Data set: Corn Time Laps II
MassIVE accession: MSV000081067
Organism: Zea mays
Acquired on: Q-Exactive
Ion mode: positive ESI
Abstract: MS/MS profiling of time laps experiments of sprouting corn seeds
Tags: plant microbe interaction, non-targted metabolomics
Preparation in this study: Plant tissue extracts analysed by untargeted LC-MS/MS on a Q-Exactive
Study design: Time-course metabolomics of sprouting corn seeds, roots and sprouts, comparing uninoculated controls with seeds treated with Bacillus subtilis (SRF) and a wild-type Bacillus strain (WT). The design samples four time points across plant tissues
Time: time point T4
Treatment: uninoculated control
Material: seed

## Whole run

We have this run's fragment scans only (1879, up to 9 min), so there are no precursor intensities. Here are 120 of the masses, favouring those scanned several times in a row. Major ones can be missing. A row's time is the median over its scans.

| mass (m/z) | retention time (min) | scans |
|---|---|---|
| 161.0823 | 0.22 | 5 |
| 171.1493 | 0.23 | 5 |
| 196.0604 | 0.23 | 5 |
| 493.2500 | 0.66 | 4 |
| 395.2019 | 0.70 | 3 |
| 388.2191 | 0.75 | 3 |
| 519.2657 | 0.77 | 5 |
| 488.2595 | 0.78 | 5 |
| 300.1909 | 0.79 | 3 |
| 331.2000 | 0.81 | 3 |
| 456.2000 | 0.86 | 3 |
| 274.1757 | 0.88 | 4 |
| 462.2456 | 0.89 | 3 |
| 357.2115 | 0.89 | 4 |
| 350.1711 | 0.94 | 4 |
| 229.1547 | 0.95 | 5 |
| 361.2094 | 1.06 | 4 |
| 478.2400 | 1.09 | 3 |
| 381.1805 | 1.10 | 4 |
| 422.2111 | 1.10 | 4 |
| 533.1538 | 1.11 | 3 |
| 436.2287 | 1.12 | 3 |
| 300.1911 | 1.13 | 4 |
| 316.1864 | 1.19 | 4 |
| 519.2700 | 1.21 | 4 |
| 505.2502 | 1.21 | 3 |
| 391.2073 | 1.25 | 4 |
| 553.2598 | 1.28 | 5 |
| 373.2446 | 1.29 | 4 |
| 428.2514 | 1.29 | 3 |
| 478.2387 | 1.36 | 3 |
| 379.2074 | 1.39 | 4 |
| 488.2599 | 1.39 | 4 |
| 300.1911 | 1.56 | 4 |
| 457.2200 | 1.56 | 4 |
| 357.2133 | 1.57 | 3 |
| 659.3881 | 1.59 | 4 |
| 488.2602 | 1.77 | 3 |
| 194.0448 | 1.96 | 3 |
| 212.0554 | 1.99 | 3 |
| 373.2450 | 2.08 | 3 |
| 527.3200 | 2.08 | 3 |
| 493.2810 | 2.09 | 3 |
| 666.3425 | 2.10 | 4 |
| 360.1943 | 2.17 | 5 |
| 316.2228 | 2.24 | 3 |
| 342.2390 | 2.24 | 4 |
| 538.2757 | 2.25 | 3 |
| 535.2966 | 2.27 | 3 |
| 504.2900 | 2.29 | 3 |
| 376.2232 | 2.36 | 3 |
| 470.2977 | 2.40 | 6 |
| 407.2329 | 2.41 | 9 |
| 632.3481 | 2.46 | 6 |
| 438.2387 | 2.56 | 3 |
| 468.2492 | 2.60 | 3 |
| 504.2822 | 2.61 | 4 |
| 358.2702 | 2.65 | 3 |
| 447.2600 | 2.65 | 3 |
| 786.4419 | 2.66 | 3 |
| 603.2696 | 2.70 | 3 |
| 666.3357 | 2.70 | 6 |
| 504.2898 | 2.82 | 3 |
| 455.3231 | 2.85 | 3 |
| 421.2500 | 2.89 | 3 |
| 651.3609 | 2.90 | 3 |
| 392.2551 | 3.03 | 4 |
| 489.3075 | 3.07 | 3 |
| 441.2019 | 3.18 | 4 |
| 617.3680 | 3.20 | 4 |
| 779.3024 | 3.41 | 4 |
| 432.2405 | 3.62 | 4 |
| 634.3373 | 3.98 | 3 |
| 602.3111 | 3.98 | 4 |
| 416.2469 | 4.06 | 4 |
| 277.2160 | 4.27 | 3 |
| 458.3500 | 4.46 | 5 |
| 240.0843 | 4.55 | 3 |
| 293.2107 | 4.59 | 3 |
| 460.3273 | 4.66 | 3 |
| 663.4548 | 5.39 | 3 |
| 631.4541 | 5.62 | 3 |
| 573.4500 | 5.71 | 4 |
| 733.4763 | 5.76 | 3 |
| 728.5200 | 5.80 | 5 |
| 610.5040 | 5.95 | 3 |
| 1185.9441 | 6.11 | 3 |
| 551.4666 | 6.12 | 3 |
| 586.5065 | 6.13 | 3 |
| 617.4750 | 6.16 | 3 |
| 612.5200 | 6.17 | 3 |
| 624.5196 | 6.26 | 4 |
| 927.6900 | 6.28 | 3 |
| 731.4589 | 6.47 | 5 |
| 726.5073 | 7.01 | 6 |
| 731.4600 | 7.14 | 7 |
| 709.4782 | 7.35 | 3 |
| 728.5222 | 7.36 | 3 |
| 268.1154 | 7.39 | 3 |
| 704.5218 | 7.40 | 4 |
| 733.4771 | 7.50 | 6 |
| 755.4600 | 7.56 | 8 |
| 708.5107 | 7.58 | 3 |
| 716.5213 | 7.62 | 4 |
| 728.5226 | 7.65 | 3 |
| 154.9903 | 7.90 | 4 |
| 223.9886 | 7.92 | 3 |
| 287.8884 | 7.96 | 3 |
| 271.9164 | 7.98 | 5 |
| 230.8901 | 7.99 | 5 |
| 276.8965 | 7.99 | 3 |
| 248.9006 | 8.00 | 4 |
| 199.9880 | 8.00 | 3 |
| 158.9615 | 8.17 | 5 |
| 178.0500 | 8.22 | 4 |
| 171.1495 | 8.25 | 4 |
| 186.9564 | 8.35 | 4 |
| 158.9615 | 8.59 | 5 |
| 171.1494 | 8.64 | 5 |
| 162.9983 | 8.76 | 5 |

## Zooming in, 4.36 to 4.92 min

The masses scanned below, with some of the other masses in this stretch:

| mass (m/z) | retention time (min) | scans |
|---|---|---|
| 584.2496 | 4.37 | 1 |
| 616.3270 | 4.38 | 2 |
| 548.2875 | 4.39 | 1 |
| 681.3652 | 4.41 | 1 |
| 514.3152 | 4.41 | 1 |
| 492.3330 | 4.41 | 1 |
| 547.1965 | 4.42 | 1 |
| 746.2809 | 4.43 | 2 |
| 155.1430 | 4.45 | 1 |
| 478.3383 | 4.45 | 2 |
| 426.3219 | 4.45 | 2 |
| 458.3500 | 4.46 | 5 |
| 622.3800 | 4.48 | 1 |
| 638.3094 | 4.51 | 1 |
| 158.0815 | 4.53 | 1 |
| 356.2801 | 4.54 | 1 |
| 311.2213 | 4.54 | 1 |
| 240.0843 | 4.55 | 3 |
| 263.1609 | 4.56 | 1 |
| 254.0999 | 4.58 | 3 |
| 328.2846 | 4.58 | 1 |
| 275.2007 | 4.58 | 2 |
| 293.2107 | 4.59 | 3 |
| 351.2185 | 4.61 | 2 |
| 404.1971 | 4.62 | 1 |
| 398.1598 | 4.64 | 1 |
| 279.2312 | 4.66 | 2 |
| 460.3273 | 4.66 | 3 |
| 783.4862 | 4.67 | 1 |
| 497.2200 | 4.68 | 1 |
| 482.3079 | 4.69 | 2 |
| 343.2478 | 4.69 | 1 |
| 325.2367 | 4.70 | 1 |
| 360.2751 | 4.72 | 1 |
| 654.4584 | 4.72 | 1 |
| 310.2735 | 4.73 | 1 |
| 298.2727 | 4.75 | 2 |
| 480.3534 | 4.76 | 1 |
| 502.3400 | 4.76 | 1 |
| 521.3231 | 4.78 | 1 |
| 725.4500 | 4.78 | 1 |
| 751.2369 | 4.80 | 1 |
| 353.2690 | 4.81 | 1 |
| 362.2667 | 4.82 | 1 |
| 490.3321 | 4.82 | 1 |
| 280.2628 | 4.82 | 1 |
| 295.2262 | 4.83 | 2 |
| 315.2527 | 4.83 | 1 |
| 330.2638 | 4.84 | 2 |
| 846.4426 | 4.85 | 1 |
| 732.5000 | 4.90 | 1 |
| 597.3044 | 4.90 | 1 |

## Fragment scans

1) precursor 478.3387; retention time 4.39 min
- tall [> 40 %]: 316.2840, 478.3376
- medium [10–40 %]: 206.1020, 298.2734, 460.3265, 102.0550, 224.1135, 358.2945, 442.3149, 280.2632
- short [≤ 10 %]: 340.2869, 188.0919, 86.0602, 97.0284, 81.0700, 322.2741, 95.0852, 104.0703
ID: Ion formula probably C24H48NO8+. This ion alone may not settle the call. Estimated probability 0.77.
Peak formulas, by exact mass: 478.3376 = C24H48NO8+ precursor; 460.3265 = C24H46NO7+ (loss of H2O); 442.3149 = C24H44NO6+ (loss of 2 H2O); 358.2945 = C20H40NO4+ (loss of C4H8O4); 340.2869 = C20H38NO3+ (loss of C4H10O5); 316.2840 = C18H38NO3+ (loss of C6H10O5); 298.2734 = C18H36NO2+ (loss of C6H12O6); 280.2632 = C18H34NO+ (loss of C6H14O7); 224.1135 = C8H18NO6+; 206.1020 = C8H16NO5+; 188.0919 = C8H14NO4+; 104.0703 = C4H10NO2+; 102.0550 = C4H8NO2+; 97.0284 = C5H5O2+; 95.0852 = C7H11+; 86.0602 = C4H8NO+; 81.0700 = C6H9+

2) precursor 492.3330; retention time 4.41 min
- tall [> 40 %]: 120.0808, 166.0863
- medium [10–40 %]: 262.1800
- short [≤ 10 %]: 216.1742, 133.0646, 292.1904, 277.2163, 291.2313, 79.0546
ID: Candidate ion formulas, none certain: C28H46NO6+, score 0.41. Small ions: 120.0808 C8H10N+. Often a marker: 120.0808 (phenylalanine immonium); isomers are possible.

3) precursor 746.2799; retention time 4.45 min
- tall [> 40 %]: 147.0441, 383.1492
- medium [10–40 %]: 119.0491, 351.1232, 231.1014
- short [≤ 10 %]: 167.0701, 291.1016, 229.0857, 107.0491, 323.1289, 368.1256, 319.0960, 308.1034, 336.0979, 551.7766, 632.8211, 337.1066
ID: C40H44NO13+; most likely C40H40O13 as [M+NH4]+. No structure assigned. Estimated probability 0.99.
Peak formulas, by exact mass: 383.1492 = C22H23O6+; 351.1232 = C21H19O5+; 291.1016 = C19H15O3+; 231.1014 = C14H15O3+; 229.0857 = C14H13O3+; 167.0701 = C9H11O3+; 147.0441 = C9H7O2+; 119.0491 = C8H7O+

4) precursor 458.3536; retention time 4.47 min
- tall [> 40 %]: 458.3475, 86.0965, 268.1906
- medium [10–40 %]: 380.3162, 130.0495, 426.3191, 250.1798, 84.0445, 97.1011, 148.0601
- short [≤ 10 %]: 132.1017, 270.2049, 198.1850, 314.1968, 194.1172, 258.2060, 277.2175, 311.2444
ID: Small ions: 130.0495 C5H8NO3+, 97.1011 C7H13+, 86.0965 C5H12N+, 84.0445 C4H6NO+. Often a marker: 86.0965 (leucine or isoleucine immonium), 84.0445 (glutamate or glutamine fragment); isomers are possible.

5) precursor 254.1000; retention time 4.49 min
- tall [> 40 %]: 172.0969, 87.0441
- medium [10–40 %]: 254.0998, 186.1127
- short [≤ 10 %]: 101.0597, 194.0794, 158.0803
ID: Tentatively 2-[acetyl(2-acetyloxyethyl)amino]ethyl acetate, CC(=O)OCCN(CCOC(C)=O)C(C)=O (C10H17NO5, [M+Na]+). Estimated probability 0.65. Likely class: Carboxylic acids and derivatives.
Peak formulas, by exact mass: 254.0998 = C10H17NNaO5+ precursor; 194.0794 = C8H13NNaO3+ (loss of C2H4O2); 186.1127 = C9H16NO3+ (loss of CHNaO2); 172.0969 = C8H14NO3+ (loss of C2H3NaO2); 101.0597 = C5H9O2+ (loss of C5H8NNaO3); 87.0441 = C4H7O2+ (loss of C6H10NNaO3)
Possible structures for C10H17NO5 [M+Na]+ (probability): 2-[acetyl(2-acetyloxyethyl)amino]ethyl acetate, CC(=O)OCCN(CCOC(C)=O)C(C)=O: 65%; none of these: 35%

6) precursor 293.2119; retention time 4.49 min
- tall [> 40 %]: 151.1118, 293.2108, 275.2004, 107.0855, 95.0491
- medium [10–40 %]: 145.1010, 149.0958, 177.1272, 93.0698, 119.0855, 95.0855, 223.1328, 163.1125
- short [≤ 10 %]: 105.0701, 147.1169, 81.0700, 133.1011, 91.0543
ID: Ion formula C18H29O3+; adduct and structure open. Estimated probability 1.00.
Peak formulas, by exact mass: 293.2108 = C18H29O3+ precursor; 275.2004 = C18H27O2+ (loss of H2O); 223.1328 = C13H19O3+ (loss of C5H10); 177.1272 = C12H17O+ (loss of C6H12O2); 163.1125 = C11H15O+ (loss of C7H14O2); 151.1118 = C10H15O+ (loss of C8H14O2); 149.0958 = C10H13O+ (loss of C8H16O2); 147.1169 = C11H15+ (loss of C7H14O3); 145.1010 = C11H13+ (loss of C7H16O3); 133.1011 = C10H13+ (loss of C8H16O3); 119.0855 = C9H11+ (loss of C9H18O3); 107.0855 = C8H11+ (loss of C10H18O3); 105.0701 = C8H9+ (loss of C10H20O3); 95.0855 = C7H11+ (loss of C11H18O3); 95.0491 = C6H7O+ (loss of C12H22O2); 93.0698 = C7H9+; 91.0543 = C7H7+; 81.0700 = C6H9+

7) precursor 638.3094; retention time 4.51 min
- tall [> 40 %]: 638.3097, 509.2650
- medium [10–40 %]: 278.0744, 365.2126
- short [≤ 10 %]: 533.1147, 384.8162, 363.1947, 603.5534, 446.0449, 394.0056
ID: Candidate ion formulas, none certain: C32H49NO10P+, score 0.19. Mass differences fit C5H7NO3 to 509.2650.

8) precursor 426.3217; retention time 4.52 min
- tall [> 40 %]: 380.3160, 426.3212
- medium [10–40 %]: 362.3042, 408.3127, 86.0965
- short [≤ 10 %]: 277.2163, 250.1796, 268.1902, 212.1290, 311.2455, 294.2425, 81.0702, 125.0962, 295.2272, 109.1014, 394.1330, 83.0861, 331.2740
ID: Ion formula C24H44NO5+; adduct and structure open. Estimated probability 0.99. Likely class: Carboxylic acids and derivatives.
Peak formulas, by exact mass: 426.3212 = C24H44NO5+ precursor; 408.3127 = C24H42NO4+ (loss of H2O); 380.3160 = C23H42NO3+ (loss of CH2O2); 362.3042 = C23H40NO2+ (loss of CH2O2 + H2O); 277.2163 = C18H29O2+ (loss of C6H15NO3); 250.1796 = C15H24NO2+ (loss of C9H20O3); 86.0965 = C5H12N+

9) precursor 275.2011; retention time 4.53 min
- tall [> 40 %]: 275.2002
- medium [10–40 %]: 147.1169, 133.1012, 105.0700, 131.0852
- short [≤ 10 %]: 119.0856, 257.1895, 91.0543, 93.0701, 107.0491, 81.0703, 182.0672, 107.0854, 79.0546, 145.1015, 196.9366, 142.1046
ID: Ion formula C18H27O2+; adduct and structure open. Estimated probability 1.00. Likely class: Fatty Acyls.
Peak formulas, by exact mass: 275.2002 = C18H27O2+ precursor; 257.1895 = C18H25O+ (loss of H2O); 147.1169 = C11H15+ (loss of C7H12O2); 145.1015 = C11H13+ (loss of C7H14O2); 133.1012 = C10H13+ (loss of C8H14O2); 131.0852 = C10H11+ (loss of C8H16O2); 119.0856 = C9H11+ (loss of C9H16O2); 107.0854 = C8H11+ (loss of C10H16O2); 107.0491 = C7H7O+ (loss of C11H20O); 105.0700 = C8H9+ (loss of C10H18O2); 93.0701 = C7H9+ (loss of C11H18O2); 91.0543 = C7H7+ (loss of C11H20O2); 81.0703 = C6H9+ (loss of C12H18O2); 79.0546 = C6H7+ (loss of C12H20O2)

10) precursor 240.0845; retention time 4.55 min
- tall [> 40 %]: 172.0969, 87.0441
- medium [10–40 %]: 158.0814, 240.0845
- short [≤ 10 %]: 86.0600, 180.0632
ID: C9H15NNaO5+; most likely C9H15NO5 as [M+Na]+. No structure assigned. Estimated probability 0.92. Likely class: Carboxylic acids and derivatives. This ion alone may not settle the call.
Peak formulas, by exact mass: 240.0845 = C9H15NNaO5+ precursor; 172.0969 = C8H14NO3+ (loss of CHNaO2); 158.0814 = C7H12NO3+ (loss of C2H3NaO2); 87.0441 = C4H7O2+ (loss of C5H8NNaO3)

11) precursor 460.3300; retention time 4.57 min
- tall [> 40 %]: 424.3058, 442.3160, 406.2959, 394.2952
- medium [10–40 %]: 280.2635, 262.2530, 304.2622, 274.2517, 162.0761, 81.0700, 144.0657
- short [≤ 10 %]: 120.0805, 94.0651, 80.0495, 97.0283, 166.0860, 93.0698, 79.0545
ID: Ion formula C24H46NO7+; adduct and structure open. Estimated probability 0.96.
Peak formulas, by exact mass: 442.3160 = C24H44NO6+ (loss of H2O); 424.3058 = C24H42NO5+ (loss of 2 H2O); 406.2959 = C24H40NO4+ (loss of 3 H2O); 394.2952 = C23H40NO4+; 280.2635 = C18H34NO+ (loss of C6H12O6); 262.2530 = C18H32N+ (loss of C6H14O7); 166.0860 = C9H12NO2+; 162.0761 = C6H12NO4+; 144.0657 = C6H10NO3+; 120.0805 = C8H10N+; 97.0283 = C5H5O2+; 94.0651 = C6H8N+; 93.0698 = C7H9+; 81.0700 = C6H9+; 80.0495 = C5H6N+; 79.0545 = C6H7+

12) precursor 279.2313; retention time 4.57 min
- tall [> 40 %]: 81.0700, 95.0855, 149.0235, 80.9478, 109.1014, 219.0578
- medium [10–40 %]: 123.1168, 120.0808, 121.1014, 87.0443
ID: Small ions: 123.1168 C9H15+, 121.1014 C9H13+, 109.1014 C8H13+, 95.0855 C7H11+, 87.0443 C4H7O2+, 81.0700 C6H9+.

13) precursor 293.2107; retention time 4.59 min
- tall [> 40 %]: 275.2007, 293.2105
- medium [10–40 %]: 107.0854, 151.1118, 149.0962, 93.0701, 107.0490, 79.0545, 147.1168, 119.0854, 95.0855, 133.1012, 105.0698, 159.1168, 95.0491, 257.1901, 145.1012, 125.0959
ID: Ion formula C18H29O3+; adduct and structure open. Estimated probability 1.00. Likely class: Fatty Acyls.
Peak formulas, by exact mass: 293.2105 = C18H29O3+ precursor; 275.2007 = C18H27O2+ (loss of H2O); 257.1901 = C18H25O+ (loss of 2 H2O); 159.1168 = C12H15+ (loss of C6H14O3); 151.1118 = C10H15O+ (loss of C8H14O2); 149.0962 = C10H13O+ (loss of C8H16O2); 147.1168 = C11H15+ (loss of C7H14O3); 145.1012 = C11H13+ (loss of C7H16O3); 133.1012 = C10H13+ (loss of C8H16O3); 125.0959 = C8H13O+ (loss of C10H16O2); 119.0854 = C9H11+ (loss of C9H18O3); 107.0854 = C8H11+ (loss of C10H18O3); 107.0490 = C7H7O+ (loss of C11H22O2); 105.0698 = C8H9+ (loss of C10H20O3); 95.0855 = C7H11+ (loss of C11H18O3); 95.0491 = C6H7O+ (loss of C12H22O2); 93.0701 = C7H9+; 79.0545 = C6H7+

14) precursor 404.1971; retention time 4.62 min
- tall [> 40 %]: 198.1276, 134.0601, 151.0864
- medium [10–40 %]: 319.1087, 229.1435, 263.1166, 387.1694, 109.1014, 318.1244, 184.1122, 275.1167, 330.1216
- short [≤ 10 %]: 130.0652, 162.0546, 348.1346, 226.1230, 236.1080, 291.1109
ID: C24H26N3O3+; most likely C24H25N3O3 as [M+H]+. No structure assigned. Estimated probability 0.99.
Peak formulas, by exact mass: 387.1694 = C24H23N2O3+ (loss of NH3); 348.1346 = C20H18N3O3+ (loss of C4H8); 319.1087 = C19H15N2O3+ (loss of C5H11N); 318.1244 = C19H16N3O2+ (loss of C5H10O); 275.1167 = C18H15N2O+ (loss of C6H11NO2); 263.1166 = C17H15N2O+ (loss of C7H11NO2); 236.1080 = C16H14NO+ (loss of C8H12N2O2); 226.1230 = C15H16NO+ (loss of C9H10N2O2); 198.1276 = C14H16N+; 184.1122 = C13H14N+; 162.0546 = C9H8NO2+; 151.0864 = C8H11N2O+; 134.0601 = C8H8NO+; 130.0652 = C9H8N+; 109.1014 = C8H13+
Possible structures for C24H25N3O3 [M+H]+ (probability): C=CC(C)(C)C12CC3(O)C(=O)N(C)c4ccccc4C(=O)N3C1Nc1ccccc12: 12%; CC(C)=CCn1cc(CC2(O)NC(=O)c3ccccc3N(C)C2=O)c2ccccc21 (in silico): 3%; none of these: 85%

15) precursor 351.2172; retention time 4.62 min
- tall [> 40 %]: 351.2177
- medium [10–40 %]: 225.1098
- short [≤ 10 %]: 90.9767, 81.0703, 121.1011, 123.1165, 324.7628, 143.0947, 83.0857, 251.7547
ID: Ion formula probably C20H31O5+. This scan alone may not settle the call.

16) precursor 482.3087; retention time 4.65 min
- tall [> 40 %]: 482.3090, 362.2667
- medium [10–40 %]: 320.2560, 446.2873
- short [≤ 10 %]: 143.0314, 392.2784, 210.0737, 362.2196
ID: Ion formula C24H45NNaO7+; adduct and structure open. This ion alone may not settle the call. Estimated probability 0.94.
Peak formulas, by exact mass: 482.3090 = C24H45NNaO7+ precursor; 320.2560 = C18H35NNaO2+ (loss of C6H10O5); 210.0737 = C8H13NNaO4+; 143.0314 = C4H8NaO4+

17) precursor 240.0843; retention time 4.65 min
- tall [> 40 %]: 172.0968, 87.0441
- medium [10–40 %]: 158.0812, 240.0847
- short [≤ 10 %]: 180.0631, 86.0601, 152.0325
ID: C9H15NNaO5+; most likely C9H15NO5 as [M+Na]+. No structure assigned. Estimated probability 0.92. Likely class: Carboxylic acids and derivatives. This ion alone may not settle the call.
Peak formulas, by exact mass: 240.0847 = C9H15NNaO5+ precursor; 172.0968 = C8H14NO3+ (loss of CHNaO2); 158.0812 = C7H12NO3+ (loss of C2H3NaO2); 87.0441 = C4H7O2+ (loss of C5H8NNaO3)

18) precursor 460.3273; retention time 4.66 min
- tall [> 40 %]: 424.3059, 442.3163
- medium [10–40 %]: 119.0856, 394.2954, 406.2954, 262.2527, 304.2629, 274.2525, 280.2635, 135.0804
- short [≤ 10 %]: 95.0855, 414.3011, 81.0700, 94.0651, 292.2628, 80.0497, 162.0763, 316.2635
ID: C24H46NO7+; most likely C24H45NO7 as [M+H]+. No structure assigned. Estimated probability 0.70.
Peak formulas, by exact mass: 442.3163 = C24H44NO6+ (loss of H2O); 424.3059 = C24H42NO5+ (loss of 2 H2O); 406.2954 = C24H40NO4+ (loss of 3 H2O); 394.2954 = C23H40NO4+; 316.2635 = C21H34NO+; 292.2628 = C19H34NO+ (loss of C5H12O6); 280.2635 = C18H34NO+ (loss of C6H12O6); 262.2527 = C18H32N+ (loss of C6H14O7); 162.0763 = C6H12NO4+; 135.0804 = C9H11O+; 119.0856 = C9H11+; 95.0855 = C7H11+; 94.0651 = C6H8N+; 81.0700 = C6H9+; 80.0497 = C5H6N+

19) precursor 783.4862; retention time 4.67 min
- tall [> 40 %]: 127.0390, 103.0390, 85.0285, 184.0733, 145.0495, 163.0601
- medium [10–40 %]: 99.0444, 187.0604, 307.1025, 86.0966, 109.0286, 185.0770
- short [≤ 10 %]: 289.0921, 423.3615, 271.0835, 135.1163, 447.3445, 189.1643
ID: Small ions: 135.1163 C10H15+, 103.0390 C4H7O3+, 99.0444 C5H7O2+, 86.0966 C5H12N+, 85.0285 C4H5O2+.

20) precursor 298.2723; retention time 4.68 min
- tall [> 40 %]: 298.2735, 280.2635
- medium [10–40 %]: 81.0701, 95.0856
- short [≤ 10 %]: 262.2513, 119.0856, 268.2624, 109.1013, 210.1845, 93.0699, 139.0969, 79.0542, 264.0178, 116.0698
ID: Ion formula probably C18H36NO2+. This scan alone may not settle the call. Estimated probability 0.75.
Peak formulas, by exact mass: 298.2735 = C18H36NO2+ precursor; 280.2635 = C18H34NO+ (loss of H2O); 268.2624 = C17H34NO+ (loss of CH2O); 210.1845 = C13H24NO+ (loss of C5H12O); 119.0856 = C9H11+; 116.0698 = C5H10NO2+ (loss of C13H26); 109.1013 = C8H13+ (loss of C10H23NO2); 95.0856 = C7H11+; 93.0699 = C7H9+; 81.0701 = C6H9+; 79.0542 = C6H7+

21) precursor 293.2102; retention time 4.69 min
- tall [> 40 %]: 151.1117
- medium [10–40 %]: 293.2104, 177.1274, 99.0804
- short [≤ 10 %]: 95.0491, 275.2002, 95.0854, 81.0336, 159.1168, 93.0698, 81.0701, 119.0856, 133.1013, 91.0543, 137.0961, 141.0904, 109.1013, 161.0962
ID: Ion formula C18H29O3+; adduct and structure open. Estimated probability 1.00.
Peak formulas, by exact mass: 293.2104 = C18H29O3+ precursor; 275.2002 = C18H27O2+ (loss of H2O); 177.1274 = C12H17O+ (loss of C6H12O2); 159.1168 = C12H15+ (loss of C6H14O3); 151.1117 = C10H15O+ (loss of C8H14O2); 99.0804 = C6H11O+ (loss of C12H18O2); 95.0854 = C7H11+ (loss of C11H18O3); 95.0491 = C6H7O+ (loss of C12H22O2); 93.0698 = C7H9+; 81.0701 = C6H9+; 81.0336 = C5H5O+

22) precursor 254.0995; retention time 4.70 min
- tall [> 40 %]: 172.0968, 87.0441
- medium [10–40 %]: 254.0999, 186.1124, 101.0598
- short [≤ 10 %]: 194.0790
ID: Tentatively 2-[acetyl(2-acetyloxyethyl)amino]ethyl acetate, CC(=O)OCCN(CCOC(C)=O)C(C)=O (C10H17NO5, [M+Na]+). Estimated probability 0.65. Likely class: Carboxylic acids and derivatives.
Peak formulas, by exact mass: 254.0999 = C10H17NNaO5+ precursor; 194.0790 = C8H13NNaO3+ (loss of C2H4O2); 186.1124 = C9H16NO3+ (loss of CHNaO2); 172.0968 = C8H14NO3+ (loss of C2H3NaO2); 101.0598 = C5H9O2+ (loss of C5H8NNaO3); 87.0441 = C4H7O2+ (loss of C6H10NNaO3)
Possible structures for C10H17NO5 [M+Na]+ (probability): 2-[acetyl(2-acetyloxyethyl)amino]ethyl acetate, CC(=O)OCCN(CCOC(C)=O)C(C)=O: 65%; none of these: 35%

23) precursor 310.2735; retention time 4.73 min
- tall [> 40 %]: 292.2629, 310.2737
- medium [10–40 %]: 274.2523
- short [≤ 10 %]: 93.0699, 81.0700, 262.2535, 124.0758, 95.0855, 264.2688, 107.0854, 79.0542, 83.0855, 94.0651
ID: Ion formula C19H36NO2+; adduct and structure open. Estimated probability 0.99.
Peak formulas, by exact mass: 310.2737 = C19H36NO2+ precursor; 292.2629 = C19H34NO+ (loss of H2O); 274.2523 = C19H32N+ (loss of 2 H2O); 264.2688 = C18H34N+ (loss of CH2O2); 262.2535 = C18H32N+ (loss of CH4O2); 124.0758 = C7H10NO+ (loss of C12H26O); 107.0854 = C8H11+; 95.0855 = C7H11+; 93.0699 = C7H9+; 81.0700 = C6H9+

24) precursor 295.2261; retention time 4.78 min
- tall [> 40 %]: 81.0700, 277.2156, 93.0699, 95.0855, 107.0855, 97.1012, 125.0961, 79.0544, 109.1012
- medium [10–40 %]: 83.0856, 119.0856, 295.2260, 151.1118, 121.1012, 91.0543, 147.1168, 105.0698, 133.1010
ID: Ion formula C18H31O3+; adduct and structure open. Estimated probability 1.00.
Peak formulas, by exact mass: 295.2260 = C18H31O3+ precursor; 277.2156 = C18H29O2+ (loss of H2O); 151.1118 = C10H15O+ (loss of C8H16O2); 147.1168 = C11H15+ (loss of C7H16O3); 133.1010 = C10H13+ (loss of C8H18O3); 125.0961 = C8H13O+ (loss of C10H18O2); 121.1012 = C9H13+ (loss of C9H18O3); 119.0856 = C9H11+ (loss of C9H20O3); 109.1012 = C8H13+ (loss of C10H18O3); 107.0855 = C8H11+ (loss of C10H20O3); 105.0698 = C8H9+ (loss of C10H22O3); 97.1012 = C7H13+ (loss of C11H18O3); 95.0855 = C7H11+; 93.0699 = C7H9+; 91.0543 = C7H7+; 83.0856 = C6H11+; 81.0700 = C6H9+; 79.0544 = C6H7+

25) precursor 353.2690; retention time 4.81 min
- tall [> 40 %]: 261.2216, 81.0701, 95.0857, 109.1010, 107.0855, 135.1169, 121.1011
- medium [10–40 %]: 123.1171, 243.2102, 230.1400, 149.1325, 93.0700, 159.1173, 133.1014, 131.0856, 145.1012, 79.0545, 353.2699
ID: Ion formula C21H37O4+; adduct and structure open. Estimated probability 1.00. Likely class: Fatty Acyls.
Peak formulas, by exact mass: 353.2699 = C21H37O4+ precursor; 261.2216 = C18H29O+ (loss of C3H8O3); 243.2102 = C18H27+; 159.1173 = C12H15+; 149.1325 = C11H17+; 145.1012 = C11H13+; 135.1169 = C10H15+; 133.1014 = C10H13+; 131.0856 = C10H11+; 123.1171 = C9H15+; 121.1011 = C9H13+; 109.1010 = C8H13+; 107.0855 = C8H11+; 95.0857 = C7H11+; 93.0700 = C7H9+; 81.0701 = C6H9+; 79.0545 = C6H7+

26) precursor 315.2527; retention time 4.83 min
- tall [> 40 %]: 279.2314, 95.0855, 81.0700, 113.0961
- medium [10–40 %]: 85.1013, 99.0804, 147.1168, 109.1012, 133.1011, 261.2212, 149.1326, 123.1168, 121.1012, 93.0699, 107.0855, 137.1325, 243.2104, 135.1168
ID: C18H35O4+; most likely C18H34O4 as [M+H]+. No structure assigned. Estimated probability 0.80.
Peak formulas, by exact mass: 279.2314 = C18H31O2+ (loss of 2 H2O); 261.2212 = C18H29O+ (loss of 3 H2O); 243.2104 = C18H27+; 149.1326 = C11H17+; 147.1168 = C11H15+; 137.1325 = C10H17+ (loss of C8H18O4); 135.1168 = C10H15+; 133.1011 = C10H13+; 123.1168 = C9H15+ (loss of C9H20O4); 121.1012 = C9H13+; 113.0961 = C7H13O+; 109.1012 = C8H13+; 107.0855 = C8H11+; 99.0804 = C6H11O+; 95.0855 = C7H11+; 93.0699 = C7H9+; 85.1013 = C6H13+; 81.0700 = C6H9+
Possible structures for C18H34O4 [M+H]+ (probability): 18-hydroxy-(9,10)-epoxy-octadecanoate, O=C(O)CCCCCCCC1OC1CCCCCCCCO: 10%; none of these: 90%

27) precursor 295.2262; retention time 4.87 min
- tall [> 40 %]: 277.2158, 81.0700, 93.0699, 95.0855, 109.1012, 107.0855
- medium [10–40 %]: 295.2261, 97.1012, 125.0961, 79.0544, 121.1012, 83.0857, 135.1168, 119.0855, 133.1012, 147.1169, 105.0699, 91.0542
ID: Ion formula C18H31O3+; adduct and structure open. Estimated probability 1.00.
Peak formulas, by exact mass: 295.2261 = C18H31O3+ precursor; 277.2158 = C18H29O2+ (loss of H2O); 147.1169 = C11H15+ (loss of C7H16O3); 135.1168 = C10H15+ (loss of C8H16O3); 133.1012 = C10H13+ (loss of C8H18O3); 125.0961 = C8H13O+ (loss of C10H18O2); 121.1012 = C9H13+ (loss of C9H18O3); 119.0855 = C9H11+ (loss of C9H20O3); 109.1012 = C8H13+ (loss of C10H18O3); 107.0855 = C8H11+ (loss of C10H20O3); 105.0699 = C8H9+ (loss of C10H22O3); 97.1012 = C7H13+ (loss of C11H18O3); 95.0855 = C7H11+; 93.0699 = C7H9+; 91.0542 = C7H7+; 83.0857 = C6H11+; 81.0700 = C6H9+; 79.0544 = C6H7+

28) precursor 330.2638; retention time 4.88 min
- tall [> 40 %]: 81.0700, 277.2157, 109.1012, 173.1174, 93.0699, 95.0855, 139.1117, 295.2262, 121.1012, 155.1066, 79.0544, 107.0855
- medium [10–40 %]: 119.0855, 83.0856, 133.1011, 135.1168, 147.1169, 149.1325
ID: C18H36NO4+; most likely C18H32O4 as [M+NH4]+. No structure assigned. Estimated probability 0.97.
Peak formulas, by exact mass: 295.2262 = C18H31O3+ (loss of H2O + NH3); 277.2157 = C18H29O2+ (loss of 2 H2O + NH3); 173.1174 = C9H17O3+ (loss of C9H19NO); 155.1066 = C9H15O2+ (loss of C9H21NO2); 149.1325 = C11H17+; 147.1169 = C11H15+; 139.1117 = C9H15O+ (loss of C9H21NO3); 135.1168 = C10H15+; 133.1011 = C10H13+; 121.1012 = C9H13+; 119.0855 = C9H11+; 109.1012 = C8H13+; 107.0855 = C8H11+; 95.0855 = C7H11+; 93.0699 = C7H9+; 83.0856 = C6H11+; 81.0700 = C6H9+; 79.0544 = C6H7+

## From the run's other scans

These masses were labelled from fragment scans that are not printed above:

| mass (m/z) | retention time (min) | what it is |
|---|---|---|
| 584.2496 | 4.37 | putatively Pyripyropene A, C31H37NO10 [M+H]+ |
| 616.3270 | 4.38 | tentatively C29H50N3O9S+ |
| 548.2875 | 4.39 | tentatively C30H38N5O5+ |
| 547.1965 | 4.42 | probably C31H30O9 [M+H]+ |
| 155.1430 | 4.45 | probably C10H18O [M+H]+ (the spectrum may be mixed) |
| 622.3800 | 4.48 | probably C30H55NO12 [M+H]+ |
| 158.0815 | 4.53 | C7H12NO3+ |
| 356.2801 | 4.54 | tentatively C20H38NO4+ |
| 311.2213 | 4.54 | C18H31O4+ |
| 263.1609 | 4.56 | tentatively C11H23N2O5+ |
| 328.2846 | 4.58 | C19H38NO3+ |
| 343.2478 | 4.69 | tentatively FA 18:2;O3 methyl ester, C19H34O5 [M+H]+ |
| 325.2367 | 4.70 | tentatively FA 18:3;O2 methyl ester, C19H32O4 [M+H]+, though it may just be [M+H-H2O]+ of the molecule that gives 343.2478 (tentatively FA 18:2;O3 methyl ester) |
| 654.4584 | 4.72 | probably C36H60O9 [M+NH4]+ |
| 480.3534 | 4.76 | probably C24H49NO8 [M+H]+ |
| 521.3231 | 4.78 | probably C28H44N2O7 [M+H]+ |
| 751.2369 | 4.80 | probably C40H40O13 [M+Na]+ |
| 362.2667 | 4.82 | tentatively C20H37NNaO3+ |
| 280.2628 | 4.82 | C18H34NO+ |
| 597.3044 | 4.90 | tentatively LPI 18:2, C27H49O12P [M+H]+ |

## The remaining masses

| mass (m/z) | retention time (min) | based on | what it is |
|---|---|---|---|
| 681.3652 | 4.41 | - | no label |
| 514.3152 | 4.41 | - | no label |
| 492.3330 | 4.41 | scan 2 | no label |
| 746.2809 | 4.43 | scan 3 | probably C40H40O13 [M+NH4]+ |
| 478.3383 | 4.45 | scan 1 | tentatively C24H48NO8+ |
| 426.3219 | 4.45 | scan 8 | C24H44NO5+ |
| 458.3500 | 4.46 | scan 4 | no label |
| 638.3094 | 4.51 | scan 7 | no label |
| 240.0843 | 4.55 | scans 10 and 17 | probably C9H15NO5 [M+Na]+ |
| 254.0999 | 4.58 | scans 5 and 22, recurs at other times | tentatively 2-[acetyl(2-acetyloxyethyl)amino]ethyl acetate, C10H17NO5 [M+Na]+, usually a lab contaminant (perhaps background, or a peak's tail) |
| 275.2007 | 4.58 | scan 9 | C18H27O2+ |
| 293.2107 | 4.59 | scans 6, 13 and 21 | C18H29O3+ |
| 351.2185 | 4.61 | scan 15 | tentatively C20H31O5+ |
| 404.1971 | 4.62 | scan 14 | probably C24H25N3O3 [M+H]+ |
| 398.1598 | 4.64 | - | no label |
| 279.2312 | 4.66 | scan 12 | no label |
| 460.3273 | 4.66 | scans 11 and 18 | probably C24H45NO7 [M+H]+ |
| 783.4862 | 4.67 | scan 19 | no label |
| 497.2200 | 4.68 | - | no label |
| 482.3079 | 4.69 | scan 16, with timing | probably [M+Na]+ of the molecule that gives 460.3273 (C24H45NO7) |
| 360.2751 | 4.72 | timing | probably [M+NH4]+ of the molecule that gives 343.2478 (tentatively FA 18:2;O3 methyl ester) |
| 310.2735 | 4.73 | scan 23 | C19H36NO2+ |
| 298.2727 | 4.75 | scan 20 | tentatively C18H36NO2+ |
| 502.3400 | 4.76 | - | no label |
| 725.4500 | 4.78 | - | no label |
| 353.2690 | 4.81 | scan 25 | C21H37O4+ |
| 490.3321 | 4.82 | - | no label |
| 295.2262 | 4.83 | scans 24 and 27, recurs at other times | C18H31O3+ (perhaps background, or a peak's tail) |
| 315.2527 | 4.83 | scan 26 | probably C18H34O4 [M+H]+ |
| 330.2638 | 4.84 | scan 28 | probably C18H32O4 [M+NH4]+ |
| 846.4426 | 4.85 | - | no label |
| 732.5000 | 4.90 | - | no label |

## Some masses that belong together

- At 4.66 min, 2 masses probably come from one molecule, C24H45NO7: 460.3273 [M+H]+ and 482.3079 [M+Na]+.
- At 4.69 min, 2 masses probably come from one molecule, tentatively FA 18:2;O3 methyl ester (C19H34O5): 343.2478 [M+H]+ and 360.2751 [M+NH4]+.